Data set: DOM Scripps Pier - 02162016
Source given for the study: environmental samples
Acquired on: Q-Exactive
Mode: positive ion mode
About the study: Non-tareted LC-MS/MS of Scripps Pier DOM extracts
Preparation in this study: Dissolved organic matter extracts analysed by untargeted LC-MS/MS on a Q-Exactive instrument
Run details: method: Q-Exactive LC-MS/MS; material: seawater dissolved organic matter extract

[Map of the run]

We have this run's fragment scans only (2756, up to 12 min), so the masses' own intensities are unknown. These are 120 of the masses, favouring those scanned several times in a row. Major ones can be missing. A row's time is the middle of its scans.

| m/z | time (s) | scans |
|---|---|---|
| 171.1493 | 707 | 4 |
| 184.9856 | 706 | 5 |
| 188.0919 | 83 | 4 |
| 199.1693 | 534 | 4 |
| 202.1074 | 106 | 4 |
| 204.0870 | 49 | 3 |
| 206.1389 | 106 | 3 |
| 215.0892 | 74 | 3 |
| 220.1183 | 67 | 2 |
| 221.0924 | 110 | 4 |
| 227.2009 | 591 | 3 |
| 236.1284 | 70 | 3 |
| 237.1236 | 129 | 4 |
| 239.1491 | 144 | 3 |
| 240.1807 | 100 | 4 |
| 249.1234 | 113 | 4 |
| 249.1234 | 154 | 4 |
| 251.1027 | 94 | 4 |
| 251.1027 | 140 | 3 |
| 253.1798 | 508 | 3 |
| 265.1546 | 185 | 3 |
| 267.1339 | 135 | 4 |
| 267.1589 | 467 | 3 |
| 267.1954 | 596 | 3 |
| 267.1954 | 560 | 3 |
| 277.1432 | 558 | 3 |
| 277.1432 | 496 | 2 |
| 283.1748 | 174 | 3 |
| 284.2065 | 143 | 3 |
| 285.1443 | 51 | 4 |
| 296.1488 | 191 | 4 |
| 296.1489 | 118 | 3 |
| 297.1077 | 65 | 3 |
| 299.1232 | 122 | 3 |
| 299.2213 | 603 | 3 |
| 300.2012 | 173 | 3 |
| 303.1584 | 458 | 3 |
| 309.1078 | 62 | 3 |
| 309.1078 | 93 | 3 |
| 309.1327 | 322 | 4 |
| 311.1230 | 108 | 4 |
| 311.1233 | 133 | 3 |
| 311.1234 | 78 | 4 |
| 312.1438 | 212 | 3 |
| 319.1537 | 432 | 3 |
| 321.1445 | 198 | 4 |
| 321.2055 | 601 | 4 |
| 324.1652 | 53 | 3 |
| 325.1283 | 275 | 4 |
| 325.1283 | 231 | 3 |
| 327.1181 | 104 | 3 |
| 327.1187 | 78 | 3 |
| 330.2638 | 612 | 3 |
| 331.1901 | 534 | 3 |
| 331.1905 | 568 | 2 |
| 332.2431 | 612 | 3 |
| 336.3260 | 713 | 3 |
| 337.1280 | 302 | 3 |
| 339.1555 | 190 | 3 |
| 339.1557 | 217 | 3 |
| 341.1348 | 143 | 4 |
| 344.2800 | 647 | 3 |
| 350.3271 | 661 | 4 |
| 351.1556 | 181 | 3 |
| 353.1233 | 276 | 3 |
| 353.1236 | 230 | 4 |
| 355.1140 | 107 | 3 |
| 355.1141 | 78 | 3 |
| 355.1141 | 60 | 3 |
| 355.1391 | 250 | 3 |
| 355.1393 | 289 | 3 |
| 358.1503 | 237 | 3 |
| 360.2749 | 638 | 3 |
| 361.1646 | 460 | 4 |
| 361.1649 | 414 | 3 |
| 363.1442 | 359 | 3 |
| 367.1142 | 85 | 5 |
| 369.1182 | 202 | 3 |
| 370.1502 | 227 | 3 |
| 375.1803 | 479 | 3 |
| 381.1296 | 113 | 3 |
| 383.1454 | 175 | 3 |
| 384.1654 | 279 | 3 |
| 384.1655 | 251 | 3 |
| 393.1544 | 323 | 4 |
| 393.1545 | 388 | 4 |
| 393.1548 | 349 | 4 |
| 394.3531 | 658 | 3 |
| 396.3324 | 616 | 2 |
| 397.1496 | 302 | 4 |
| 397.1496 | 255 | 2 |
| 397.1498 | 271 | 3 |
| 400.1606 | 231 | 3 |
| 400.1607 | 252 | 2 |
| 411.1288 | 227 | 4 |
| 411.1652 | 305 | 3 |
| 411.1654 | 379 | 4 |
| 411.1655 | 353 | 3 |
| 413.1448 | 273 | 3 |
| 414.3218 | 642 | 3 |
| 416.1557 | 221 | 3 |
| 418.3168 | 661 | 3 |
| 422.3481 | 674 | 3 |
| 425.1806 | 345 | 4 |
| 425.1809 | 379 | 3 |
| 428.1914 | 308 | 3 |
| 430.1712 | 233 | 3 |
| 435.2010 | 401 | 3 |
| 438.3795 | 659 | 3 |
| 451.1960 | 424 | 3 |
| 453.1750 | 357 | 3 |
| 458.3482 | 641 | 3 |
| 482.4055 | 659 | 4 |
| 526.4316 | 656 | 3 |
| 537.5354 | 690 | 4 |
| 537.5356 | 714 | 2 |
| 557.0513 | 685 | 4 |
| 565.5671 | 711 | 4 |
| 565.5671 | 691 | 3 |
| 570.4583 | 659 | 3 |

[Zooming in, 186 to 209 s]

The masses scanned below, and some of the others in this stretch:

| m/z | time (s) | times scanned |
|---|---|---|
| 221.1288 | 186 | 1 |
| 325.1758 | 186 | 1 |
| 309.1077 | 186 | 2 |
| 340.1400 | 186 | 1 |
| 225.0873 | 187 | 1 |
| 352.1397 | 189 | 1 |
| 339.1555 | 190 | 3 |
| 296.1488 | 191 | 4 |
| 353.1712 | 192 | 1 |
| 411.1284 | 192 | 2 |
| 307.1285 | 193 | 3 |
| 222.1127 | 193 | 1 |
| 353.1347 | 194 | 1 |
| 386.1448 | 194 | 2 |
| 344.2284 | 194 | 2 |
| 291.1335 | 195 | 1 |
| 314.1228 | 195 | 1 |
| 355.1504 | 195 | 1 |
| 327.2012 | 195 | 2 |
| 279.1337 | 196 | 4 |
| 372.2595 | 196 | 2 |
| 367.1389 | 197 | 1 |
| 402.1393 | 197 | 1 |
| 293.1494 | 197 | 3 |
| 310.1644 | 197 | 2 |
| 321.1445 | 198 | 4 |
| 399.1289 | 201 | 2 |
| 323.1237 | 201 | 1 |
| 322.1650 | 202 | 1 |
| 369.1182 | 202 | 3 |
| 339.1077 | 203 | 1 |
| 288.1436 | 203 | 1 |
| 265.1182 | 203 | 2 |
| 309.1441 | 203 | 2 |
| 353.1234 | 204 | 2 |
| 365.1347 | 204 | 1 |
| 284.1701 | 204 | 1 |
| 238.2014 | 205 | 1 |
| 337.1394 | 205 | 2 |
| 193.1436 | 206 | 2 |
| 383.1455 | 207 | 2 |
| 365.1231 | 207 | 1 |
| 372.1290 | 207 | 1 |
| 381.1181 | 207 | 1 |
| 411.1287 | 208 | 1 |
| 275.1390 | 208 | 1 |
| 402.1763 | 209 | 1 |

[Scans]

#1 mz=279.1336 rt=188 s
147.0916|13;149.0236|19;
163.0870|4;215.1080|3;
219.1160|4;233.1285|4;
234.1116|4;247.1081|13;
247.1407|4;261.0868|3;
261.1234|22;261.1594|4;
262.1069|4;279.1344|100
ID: The ion is C14H19N2O4+. (p = 0.95).
Peak assignments:
  147.0916: C9H11N2+
  149.0236: C8H5O3+
  163.0870: C9H11N2O+
  233.1285: C13H17N2O2+ (CH2O2 lost)
  247.1081: C13H15N2O3+ (CH4O lost)
  261.1234: C14H17N2O3+ (H2O lost)
  262.1069: C14H16NO4+ (NH3 lost)
  279.1344: C14H19N2O4+ (precursor)

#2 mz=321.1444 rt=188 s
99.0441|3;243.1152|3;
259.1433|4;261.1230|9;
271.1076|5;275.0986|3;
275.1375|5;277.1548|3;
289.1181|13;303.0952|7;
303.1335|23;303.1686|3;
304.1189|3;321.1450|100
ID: The ion is C16H21N2O5+. (p = 1.00).
Peak assignments:
  99.0441: C5H7O2+
  261.1230: C14H17N2O3+ (C2H4O2 lost)
  271.1076: C15H15N2O3+
  277.1548: C15H21N2O3+ (CO2 lost)
  289.1181: C15H17N2O4+ (CH4O lost)
  303.1335: C16H19N2O4+ (H2O lost)
  304.1189: C16H18NO5+ (NH3 lost)
  321.1450: C16H21N2O5+ (precursor)

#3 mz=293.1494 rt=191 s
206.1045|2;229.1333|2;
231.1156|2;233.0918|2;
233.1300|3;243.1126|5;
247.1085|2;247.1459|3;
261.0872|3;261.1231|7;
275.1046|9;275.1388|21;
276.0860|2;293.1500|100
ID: The ion is C15H21N2O4+. (p = 1.00).
Peak assignments:
  206.1045: C11H14N2O2+•
  229.1333: C14H17N2O+ (CH2O2 + H2O lost)
  233.0918: C12H13N2O3+ (C3H8O lost)
  243.1126: C14H15N2O2+
  247.1085: C13H15N2O3+ (C2H6O lost)
  261.1231: C14H17N2O3+ (CH4O lost)
  275.1388: C15H19N2O3+ (H2O lost)
  293.1500: C15H21N2O4+ (precursor)

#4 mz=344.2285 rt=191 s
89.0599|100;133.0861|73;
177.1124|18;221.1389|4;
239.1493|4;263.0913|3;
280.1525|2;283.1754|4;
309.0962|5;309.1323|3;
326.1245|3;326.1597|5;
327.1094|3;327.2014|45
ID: C14H30O8, seen as [M+NH4]+; assigned to heptaethylene glycol, OCCOCCOCCOCCOCCOCCOCCO. (p = 0.94).
Structure candidates for C14H30O8 [M+NH4]+, most likely first:
  heptaethylene glycol, OCCOCCOCCOCCOCCOCCOCCO (94%)
  other (6%)
Peak assignments:
  89.0599: C4H9O2+ from *CCOCCO
  133.0861: C6H13O3+ from *CCOCCOCCO
  177.1124: C8H17O4+ from *CCOCCOCCOCCO
  283.1754: C12H27O7+ from *OCCOCCOCCOCCOCCOCCO
  327.2014: C14H31O8+ (NH3 lost)

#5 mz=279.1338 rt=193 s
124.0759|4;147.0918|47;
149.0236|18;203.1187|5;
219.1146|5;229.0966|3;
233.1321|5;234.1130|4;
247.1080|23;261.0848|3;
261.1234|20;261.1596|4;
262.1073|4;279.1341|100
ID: The ion is C14H19N2O4+. (p = 0.95).
Peak assignments:
  124.0759: C7H10NO+
  147.0918: C9H11N2+
  149.0236: C8H5O3+
  203.1187: C12H15N2O+ (C2H4O3 lost)
  229.0966: C13H13N2O2+
  234.1130: C13H16NO3+ (CH3NO lost)
  247.1080: C13H15N2O3+ (CH4O lost)
  261.1234: C14H17N2O3+ (H2O lost)
  262.1073: C14H16NO4+ (NH3 lost)
  279.1341: C14H19N2O4+ (precursor)

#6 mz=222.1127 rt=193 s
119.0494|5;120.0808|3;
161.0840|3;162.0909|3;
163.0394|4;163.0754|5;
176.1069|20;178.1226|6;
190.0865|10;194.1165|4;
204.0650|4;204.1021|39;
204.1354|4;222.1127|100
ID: The ion is C12H16NO3+. (p = 1.00).
Peak assignments:
  119.0494: C8H7O+
  120.0808: C8H10N+
  162.0909: C10H12NO+ (C2H4O2 lost)
  163.0394: C9H7O3+ (C3H9N lost)
  163.0754: C10H11O2+ (C2H5NO lost)
  176.1069: C11H14NO+ (CH2O2 lost)
  178.1226: C11H16NO+ (CO2 lost)
  190.0865: C11H12NO2+ (CH4O lost)
  204.1021: C12H14NO2+ (H2O lost)
  222.1127: C12H16NO3+ (precursor)

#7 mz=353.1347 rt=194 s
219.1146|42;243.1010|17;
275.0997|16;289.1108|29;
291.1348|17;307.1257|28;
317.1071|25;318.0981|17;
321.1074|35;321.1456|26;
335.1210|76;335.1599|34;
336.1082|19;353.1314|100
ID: Tentative composition C16H21N2O7+. (p = 0.53).
Peak assignments:
  243.1010: C15H15O3+
  275.0997: C11H17NO7+•
  291.1348: C15H19N2O4+ (CH2O3 lost)
  318.0981: C16H16NO6+ (H2O + NH3 lost)
  321.1074: C15H17N2O6+ (CH4O lost)
  336.1082: C16H18NO7+ (NH3 lost)
  353.1314: C16H21N2O7+ (precursor)

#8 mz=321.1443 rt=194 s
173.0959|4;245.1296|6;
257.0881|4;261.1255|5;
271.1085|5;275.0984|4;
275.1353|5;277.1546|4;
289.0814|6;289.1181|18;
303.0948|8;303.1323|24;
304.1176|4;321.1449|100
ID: The ion is C16H21N2O5+. (p = 0.96).
Peak assignments:
  173.0959: C12H13O+
  245.1296: C14H17N2O2+ (C2H4O3 lost)
  271.1085: C15H15N2O3+
  277.1546: C15H21N2O3+ (CO2 lost)
  289.1181: C15H17N2O4+ (CH4O lost)
  304.1176: C16H18NO5+ (NH3 lost)
  321.1449: C16H21N2O5+ (precursor)

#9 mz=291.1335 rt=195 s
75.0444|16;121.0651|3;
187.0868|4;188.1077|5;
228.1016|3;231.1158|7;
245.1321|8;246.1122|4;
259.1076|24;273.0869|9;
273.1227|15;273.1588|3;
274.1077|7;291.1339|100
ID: The ion is C15H19N2O4+. This scan alone may not settle the call. (p = 0.90).
Peak assignments:
  75.0444: C3H7O2+
  121.0651: C8H9O+
  187.0868: C11H11N2O+
  188.1077: C12H14NO+
  228.1016: C14H14NO2+ (CH5NO2 lost)
  246.1122: C14H16NO3+ (CH3NO lost)
  259.1076: C14H15N2O3+ (CH4O lost)
  273.1227: C15H17N2O3+ (H2O lost)
  274.1077: C15H16NO4+ (NH3 lost)
  291.1339: C15H19N2O4+ (precursor)

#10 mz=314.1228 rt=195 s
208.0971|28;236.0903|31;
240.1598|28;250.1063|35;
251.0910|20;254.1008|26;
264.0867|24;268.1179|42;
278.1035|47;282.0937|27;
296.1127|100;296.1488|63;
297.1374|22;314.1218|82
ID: The ion is C14H20NO7+. This scan alone may not settle the call. (p = 0.91).
Peak assignments:
  208.0971: C11H14NO3+
  251.0910: C13H15O5+ (CH5NO2 lost)
  264.0867: C13H14NO5+
  268.1179: C13H18NO5+ (CH2O2 lost)
  278.1035: C14H16NO5+ (2 H2O lost)
  296.1127: C14H18NO6+ (H2O lost)
  314.1218: C14H20NO7+ (precursor)

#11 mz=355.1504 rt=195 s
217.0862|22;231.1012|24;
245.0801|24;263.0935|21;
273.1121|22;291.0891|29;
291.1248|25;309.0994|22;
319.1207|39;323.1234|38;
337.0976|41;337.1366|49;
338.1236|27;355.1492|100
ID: The ion is C16H23N2O7+. This ion alone may not settle the call. (p = 0.92).
Peak assignments:
  217.0862: C13H13O3+
  231.1012: C14H15O3+
  323.1234: C15H19N2O6+ (CH4O lost)
  338.1236: C16H20NO7+ (NH3 lost)
  355.1492: C16H23N2O7+ (precursor)

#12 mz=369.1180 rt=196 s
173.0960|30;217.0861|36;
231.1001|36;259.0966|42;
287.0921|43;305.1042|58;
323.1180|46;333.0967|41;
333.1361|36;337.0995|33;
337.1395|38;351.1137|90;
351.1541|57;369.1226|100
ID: Tentative composition C17H21O9+. This ion alone may not settle the call. (p = 0.55).
Peak assignments:
  173.0960: C12H13O+
  217.0861: C13H13O3+
  259.0966: C15H15O4+
  287.0921: C16H15O5+
  333.0967: C17H17O7+ (2 H2O lost)
  369.1226: C17H21O9+ (precursor)

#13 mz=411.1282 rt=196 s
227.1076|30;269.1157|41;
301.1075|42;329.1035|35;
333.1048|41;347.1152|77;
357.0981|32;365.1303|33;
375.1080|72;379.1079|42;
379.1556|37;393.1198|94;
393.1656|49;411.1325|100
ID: Neutral losses: 2 H2O to 375.1080, 3 H2O to 357.0981. No formula scored well. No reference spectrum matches.

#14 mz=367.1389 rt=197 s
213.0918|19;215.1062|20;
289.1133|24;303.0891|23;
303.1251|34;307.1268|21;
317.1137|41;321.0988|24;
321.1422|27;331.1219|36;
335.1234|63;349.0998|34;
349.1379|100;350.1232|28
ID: The ion is C18H23O8+. This scan alone may not settle the call.

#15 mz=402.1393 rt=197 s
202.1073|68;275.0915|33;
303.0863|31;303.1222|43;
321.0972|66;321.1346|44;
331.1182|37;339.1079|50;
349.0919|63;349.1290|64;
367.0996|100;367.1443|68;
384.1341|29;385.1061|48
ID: The ion is C17H24NO10+. (p = 0.99).
Peak assignments:
  202.1073: C9H16NO4+
  275.0915: C15H15O5+
  303.0863: C16H15O6+
  321.0972: C16H17O7+
  339.1079: C16H19O8+ (CH5NO2 lost)
  349.0919: C17H17O8+ (2 H2O + NH3 lost)

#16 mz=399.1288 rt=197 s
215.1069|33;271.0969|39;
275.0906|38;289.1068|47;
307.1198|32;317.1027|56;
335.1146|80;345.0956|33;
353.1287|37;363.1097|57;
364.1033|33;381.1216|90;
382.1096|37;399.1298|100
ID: Likely formula C18H22O10 ([M+H]+, ion C18H23O10+). (p = 0.93).
Peak assignments:
  215.1069: C14H15O2+
  271.0969: C16H15O4+
  289.1068: C16H17O5+
  317.1027: C17H17O6+
  399.1298: C18H23O10+ (precursor)

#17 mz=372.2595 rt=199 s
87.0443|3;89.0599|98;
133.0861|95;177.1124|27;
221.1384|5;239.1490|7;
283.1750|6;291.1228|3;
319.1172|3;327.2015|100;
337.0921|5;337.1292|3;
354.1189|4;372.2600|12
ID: Likely formula C16H34O8 ([M+NH4]+, ion C16H38NO8+). (p = 0.96). Class: Organooxygen compounds.
Structure candidates for C16H34O8 [M+NH4]+, most likely first:
  CCOCCOCCOCCOCCOCCOCCOCCO (20%)
  other (80%)
Peak assignments:
  89.0599: C4H9O2+
  133.0861: C6H13O3+
  177.1124: C8H17O4+
  239.1490: C10H23O6+
  283.1750: C12H27O7+ (C4H11NO lost)
  327.2015: C14H31O8+ (C2H7N lost)
  372.2600: C16H38NO8+ (precursor)

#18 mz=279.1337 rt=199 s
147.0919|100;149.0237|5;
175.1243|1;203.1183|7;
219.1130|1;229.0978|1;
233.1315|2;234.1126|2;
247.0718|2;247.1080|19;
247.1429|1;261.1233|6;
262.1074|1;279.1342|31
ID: The ion is C14H19N2O4+. (p = 0.99).
Peak assignments:
  147.0919: C9H11N2+
  149.0237: C8H5O3+
  203.1183: C12H15N2O+ (C2H4O3 lost)
  247.1080: C13H15N2O3+ (CH4O lost)
  261.1233: C14H17N2O3+ (H2O lost)
  279.1342: C14H19N2O4+ (precursor)

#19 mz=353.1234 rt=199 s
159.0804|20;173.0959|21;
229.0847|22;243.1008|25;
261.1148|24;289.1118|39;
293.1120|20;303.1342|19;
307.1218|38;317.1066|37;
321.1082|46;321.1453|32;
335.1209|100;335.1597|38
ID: No formula scored well. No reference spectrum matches.

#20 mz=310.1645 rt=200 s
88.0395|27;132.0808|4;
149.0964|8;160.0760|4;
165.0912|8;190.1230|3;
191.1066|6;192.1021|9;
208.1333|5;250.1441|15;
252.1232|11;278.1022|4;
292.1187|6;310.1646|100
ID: The ion is C16H24NO5+. (p = 1.00).
Peak assignments:
  88.0395: C3H6NO2+
  132.0808: C9H10N+
  149.0964: C10H13O+
  160.0760: C10H10NO+
  165.0912: C10H13O2+
  190.1230: C12H16NO+
  191.1066: C12H15O2+
  192.1021: C11H14NO2+
  208.1333: C12H18NO2+
  250.1441: C14H20NO3+ (C2H4O2 lost)
  252.1232: C13H18NO4+ (C3H6O lost)
  310.1646: C16H24NO5+ (precursor)

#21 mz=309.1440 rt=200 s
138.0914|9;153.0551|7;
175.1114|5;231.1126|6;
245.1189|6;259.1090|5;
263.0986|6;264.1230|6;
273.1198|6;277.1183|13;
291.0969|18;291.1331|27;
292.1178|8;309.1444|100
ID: The ion is C15H21N2O5+. (p = 0.99).
Peak assignments:
  138.0914: C8H12NO+
  153.0551: C8H9O3+
  175.1114: C12H15O+
  231.1126: C13H15N2O2+ (C2H6O3 lost)
  259.1090: C14H15N2O3+
  264.1230: C14H18NO4+ (CH3NO lost)
  277.1183: C14H17N2O4+ (CH4O lost)
  291.1331: C15H19N2O4+ (H2O lost)
  292.1178: C15H18NO5+ (NH3 lost)
  309.1444: C15H21N2O5+ (precursor)

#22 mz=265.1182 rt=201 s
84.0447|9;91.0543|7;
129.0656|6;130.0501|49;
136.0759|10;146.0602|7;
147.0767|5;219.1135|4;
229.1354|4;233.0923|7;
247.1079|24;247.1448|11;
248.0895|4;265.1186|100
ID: Likely formula C13H16N2O4 ([M+H]+, ion C13H17N2O4+). (p = 0.98).
Structure candidates for C13H16N2O4 [M+H]+, most likely first:
  Phenylacetylglutamine, NC(=O)CCC(NC(=O)Cc1ccccc1)C(=O)O (36%)
  other (64%)
Peak assignments:
  84.0447: C4H6NO+
  91.0543: C7H7+
  129.0656: C5H9N2O2+
  130.0501: C5H8NO3+
  136.0759: C8H10NO+
  146.0602: C9H8NO+
  147.0767: C5H11N2O3+
  219.1135: C12H15N2O2+ (CH2O2 lost)
  233.0923: C12H13N2O3+ (CH4O lost)
  247.1079: C13H15N2O3+ (H2O lost)
  265.1186: C13H17N2O4+ (precursor)

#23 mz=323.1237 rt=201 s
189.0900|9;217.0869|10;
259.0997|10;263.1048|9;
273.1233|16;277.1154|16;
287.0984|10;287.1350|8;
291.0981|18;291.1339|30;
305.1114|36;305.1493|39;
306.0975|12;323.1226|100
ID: Tentative composition C15H19N2O6+.

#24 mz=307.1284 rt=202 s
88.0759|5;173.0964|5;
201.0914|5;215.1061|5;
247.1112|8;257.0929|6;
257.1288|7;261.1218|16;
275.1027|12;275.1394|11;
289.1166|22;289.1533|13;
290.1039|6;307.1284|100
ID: Tentative composition C15H19N2O5+. (p = 0.85).
Peak assignments:
  88.0759: C4H10NO+
  173.0964: C12H13O+
  201.0914: C13H13O2+
  215.1061: C14H15O2+ (CH4N2O3 lost)
  257.0929: C14H13N2O3+
  275.1027: C14H15N2O4+ (CH4O lost)
  290.1039: C15H16NO5+ (NH3 lost)
  307.1284: C15H19N2O5+ (precursor)

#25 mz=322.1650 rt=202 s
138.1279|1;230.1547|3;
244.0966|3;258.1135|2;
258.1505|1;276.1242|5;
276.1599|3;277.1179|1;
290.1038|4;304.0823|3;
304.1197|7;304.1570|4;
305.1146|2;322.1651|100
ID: Likely formula C17H23NO5 ([M+H]+, ion C17H24NO5+).

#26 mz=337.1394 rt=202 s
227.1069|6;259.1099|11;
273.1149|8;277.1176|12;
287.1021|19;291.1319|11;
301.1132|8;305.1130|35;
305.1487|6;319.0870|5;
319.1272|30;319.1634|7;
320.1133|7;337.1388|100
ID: The ion is C16H21N2O6+. (p = 0.95).
Peak assignments:
  227.1069: C15H15O2+
  277.1176: C14H17N2O4+ (C2H4O2 lost)
  287.1021: C15H15N2O4+
  305.1130: C15H17N2O5+ (CH4O lost)
  320.1133: C16H18NO6+ (NH3 lost)
  337.1388: C16H21N2O6+ (precursor)

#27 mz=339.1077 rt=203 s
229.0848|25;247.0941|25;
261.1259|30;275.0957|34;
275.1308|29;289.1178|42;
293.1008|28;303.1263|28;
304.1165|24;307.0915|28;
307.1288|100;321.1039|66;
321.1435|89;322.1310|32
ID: No formula scored well. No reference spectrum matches.

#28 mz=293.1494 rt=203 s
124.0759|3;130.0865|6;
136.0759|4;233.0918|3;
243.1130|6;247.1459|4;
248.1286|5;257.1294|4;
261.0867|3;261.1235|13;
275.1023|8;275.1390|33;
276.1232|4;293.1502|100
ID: The ion is C15H21N2O4+. (p = 1.00).
Peak assignments:
  124.0759: C7H10NO+
  130.0865: C6H12NO2+
  136.0759: C8H10NO+
  233.0918: C12H13N2O3+ (C3H8O lost)
  243.1130: C14H15N2O2+
  248.1286: C14H18NO3+ (CH3NO lost)
  257.1294: C15H17N2O2+ (2 H2O lost)
  261.1235: C14H17N2O3+ (CH4O lost)
  275.1390: C15H19N2O3+ (H2O lost)
  276.1232: C15H18NO4+ (NH3 lost)
  293.1502: C15H21N2O4+ (precursor)

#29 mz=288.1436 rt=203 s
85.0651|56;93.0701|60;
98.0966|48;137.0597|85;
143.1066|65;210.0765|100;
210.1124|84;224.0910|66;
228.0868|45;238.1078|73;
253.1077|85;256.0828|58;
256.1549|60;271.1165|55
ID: Tentative composition C13H22NO6+. (p = 0.54).
Peak assignments:
  85.0651: C5H9O+
  93.0701: C7H9+
  98.0966: C6H12N+
  137.0597: C8H9O2+
  143.1066: C8H15O2+
  210.0765: C10H12NO4+
  210.1124: C11H16NO3+ (C2H6O3 lost)
  228.0868: C10H14NO5+ (C3H8O lost)
  238.1078: C12H16NO4+
  253.1077: C13H17O5+ (H2O + NH3 lost)

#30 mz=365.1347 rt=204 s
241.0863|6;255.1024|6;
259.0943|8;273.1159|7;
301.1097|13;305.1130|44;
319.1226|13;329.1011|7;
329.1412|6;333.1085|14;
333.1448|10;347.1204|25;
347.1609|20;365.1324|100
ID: Neutral losses: CH4O to 333.1085, C2H4O2 to 305.1130. No formula scored well. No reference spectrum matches.

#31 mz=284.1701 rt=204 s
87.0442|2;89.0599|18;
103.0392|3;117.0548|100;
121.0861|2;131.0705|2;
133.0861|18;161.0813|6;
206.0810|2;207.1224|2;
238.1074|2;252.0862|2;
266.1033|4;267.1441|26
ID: [M+NH4]+ of C11H22O7; best candidate, uncertain: COC(=O)COCCOCCOCCOCCO. (p = 0.69).
Structure candidates for C11H22O7 [M+NH4]+, most likely first:
  COC(=O)COCCOCCOCCOCCO (69%)
  other (31%)
Peak assignments:
  89.0599: C4H9O2+
  117.0548: C5H9O3+
  133.0861: C6H13O3+
  267.1441: C11H23O7+ (NH3 lost)

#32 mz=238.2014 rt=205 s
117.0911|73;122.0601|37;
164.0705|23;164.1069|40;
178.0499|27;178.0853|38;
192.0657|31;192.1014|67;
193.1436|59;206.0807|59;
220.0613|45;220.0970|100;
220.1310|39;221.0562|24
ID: Tentative composition C11H28NO4+. This scan alone may not settle the call.

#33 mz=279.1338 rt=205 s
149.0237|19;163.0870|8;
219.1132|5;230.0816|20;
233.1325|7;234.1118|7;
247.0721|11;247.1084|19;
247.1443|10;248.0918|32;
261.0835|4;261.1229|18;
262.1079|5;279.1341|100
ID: The ion is C14H19N2O4+. (p = 0.95).
Peak assignments:
  149.0237: C8H5O3+
  163.0870: C9H11N2O+
  219.1132: C12H15N2O2+ (C2H4O2 lost)
  230.0816: C13H12NO3+
  234.1118: C13H16NO3+ (CH3NO lost)
  247.1084: C13H15N2O3+ (CH4O lost)
  248.0918: C13H14NO4+ (CH5N lost)
  261.1229: C14H17N2O3+ (H2O lost)
  262.1079: C14H16NO4+ (NH3 lost)
  279.1341: C14H19N2O4+ (precursor)

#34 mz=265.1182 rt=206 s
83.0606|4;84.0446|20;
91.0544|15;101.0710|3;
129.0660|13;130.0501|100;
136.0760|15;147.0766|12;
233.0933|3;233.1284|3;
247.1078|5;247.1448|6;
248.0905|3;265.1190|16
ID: Neutral formula C13H16N2O4 ([M+H]+); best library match Phenylacetylglutamine, SMILES N=C(O)CCC(N=C(O)Cc1ccccc1)C(=O)O.
Peak assignments:
  83.0606: C4H7N2+
  84.0446: C4H6NO+
  91.0544: C7H7+ benzyl/tropylium
  101.0710: C4H9N2O+
  129.0660: C5H9N2O2+
  130.0501: C5H8NO3+ from *C(CCC(=N)O)C(=O)O
  136.0760: C8H10NO+ from *N=C(O)Cc1ccccc1
  147.0766: C5H11N2O3+
  247.1078: C13H15N2O3+ (H2O lost)
  265.1190: C13H17N2O4+ (precursor)

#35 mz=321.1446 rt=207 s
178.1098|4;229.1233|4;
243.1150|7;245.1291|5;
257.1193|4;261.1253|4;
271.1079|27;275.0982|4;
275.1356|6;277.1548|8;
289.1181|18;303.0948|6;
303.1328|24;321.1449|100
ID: The ion is C16H21N2O5+. (p = 0.97).
Peak assignments:
  178.1098: C10H14N2O+•
  229.1233: C15H17O2+ (CH4N2O3 lost)
  245.1291: C14H17N2O2+ (C2H4O3 lost)
  271.1079: C15H15N2O3+
  277.1548: C15H21N2O3+ (CO2 lost)
  289.1181: C15H17N2O4+ (CH4O lost)
  321.1449: C16H21N2O5+ (precursor)

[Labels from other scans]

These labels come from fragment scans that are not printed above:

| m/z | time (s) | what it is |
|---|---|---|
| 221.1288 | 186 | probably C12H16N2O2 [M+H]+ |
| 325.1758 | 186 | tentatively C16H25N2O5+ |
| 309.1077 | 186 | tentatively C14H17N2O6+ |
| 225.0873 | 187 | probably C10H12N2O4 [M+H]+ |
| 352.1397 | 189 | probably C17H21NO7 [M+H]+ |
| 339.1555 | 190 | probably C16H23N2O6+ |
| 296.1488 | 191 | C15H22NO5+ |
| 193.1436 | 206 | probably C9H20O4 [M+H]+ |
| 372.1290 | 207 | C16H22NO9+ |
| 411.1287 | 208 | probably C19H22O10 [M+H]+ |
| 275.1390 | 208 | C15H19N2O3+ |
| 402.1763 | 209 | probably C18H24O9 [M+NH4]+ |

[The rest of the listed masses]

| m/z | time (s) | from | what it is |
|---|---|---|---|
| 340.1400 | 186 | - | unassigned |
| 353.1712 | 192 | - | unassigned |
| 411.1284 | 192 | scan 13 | unassigned |
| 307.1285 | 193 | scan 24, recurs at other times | tentatively C15H19N2O5+ (perhaps background, or a peak's tail) |
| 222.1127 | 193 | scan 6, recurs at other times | C12H16NO3+ (perhaps background, or a peak's tail) |
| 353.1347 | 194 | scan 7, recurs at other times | tentatively C16H21N2O7+ (perhaps background, or a peak's tail) |
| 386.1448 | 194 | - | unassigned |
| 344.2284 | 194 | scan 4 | heptaethylene glycol, C14H30O8 [M+NH4]+, usually a lab contaminant |
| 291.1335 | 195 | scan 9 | probably C15H19N2O4+ |
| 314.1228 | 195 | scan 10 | probably C14H20NO7+ |
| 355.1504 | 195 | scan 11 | probably C16H23N2O7+ |
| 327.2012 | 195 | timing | probably [M+H]+ of the molecule that gives 344.2284 (heptaethylene glycol), usually a lab contaminant |
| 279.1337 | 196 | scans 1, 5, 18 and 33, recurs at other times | C14H19N2O4+ (perhaps background, or a peak's tail) |
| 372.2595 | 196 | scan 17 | probably C16H34O8 [M+NH4]+, in a PEG-type series, so probably a contaminant |
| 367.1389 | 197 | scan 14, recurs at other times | probably C18H23O8+ (perhaps background, or a peak's tail) |
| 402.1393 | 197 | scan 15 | C17H24NO10+ |
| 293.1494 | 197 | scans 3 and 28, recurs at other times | C15H21N2O4+ (perhaps background, or a peak's tail) |
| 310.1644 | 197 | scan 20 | C16H24NO5+ |
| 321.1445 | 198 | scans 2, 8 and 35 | C16H21N2O5+ |
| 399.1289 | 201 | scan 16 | probably C18H22O10 [M+H]+ |
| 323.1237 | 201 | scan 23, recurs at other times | tentatively C15H19N2O6+ (perhaps background, or a peak's tail) |
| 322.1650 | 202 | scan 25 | probably C17H23NO5 [M+H]+ |
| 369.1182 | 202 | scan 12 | tentatively C17H21O9+ |
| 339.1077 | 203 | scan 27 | unassigned |
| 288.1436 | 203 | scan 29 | tentatively C13H22NO6+ |
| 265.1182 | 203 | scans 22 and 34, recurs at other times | putatively Phenylacetylglutamine, C13H16N2O4 [M+H]+ (perhaps background, or a peak's tail) |
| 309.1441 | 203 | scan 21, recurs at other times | C15H21N2O5+ (perhaps background, or a peak's tail) |
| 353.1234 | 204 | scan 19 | unassigned |
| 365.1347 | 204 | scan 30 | unassigned |
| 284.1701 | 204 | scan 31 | tentatively COC(=O)COCCOCCOCCOCCO, C11H22O7 [M+NH4]+, usually a lab contaminant |
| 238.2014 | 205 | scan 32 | tentatively C11H28NO4+ |
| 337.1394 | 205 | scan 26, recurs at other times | C16H21N2O6+ (perhaps background, or a peak's tail) |
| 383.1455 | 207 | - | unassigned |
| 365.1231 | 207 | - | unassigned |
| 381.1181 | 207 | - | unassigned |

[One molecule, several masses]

- At 194 s, 2 masses probably come from one molecule, heptaethylene glycol (C14H30O8), usually a lab contaminant: 344.2284 [M+NH4]+ and 327.2012 [M+H]+.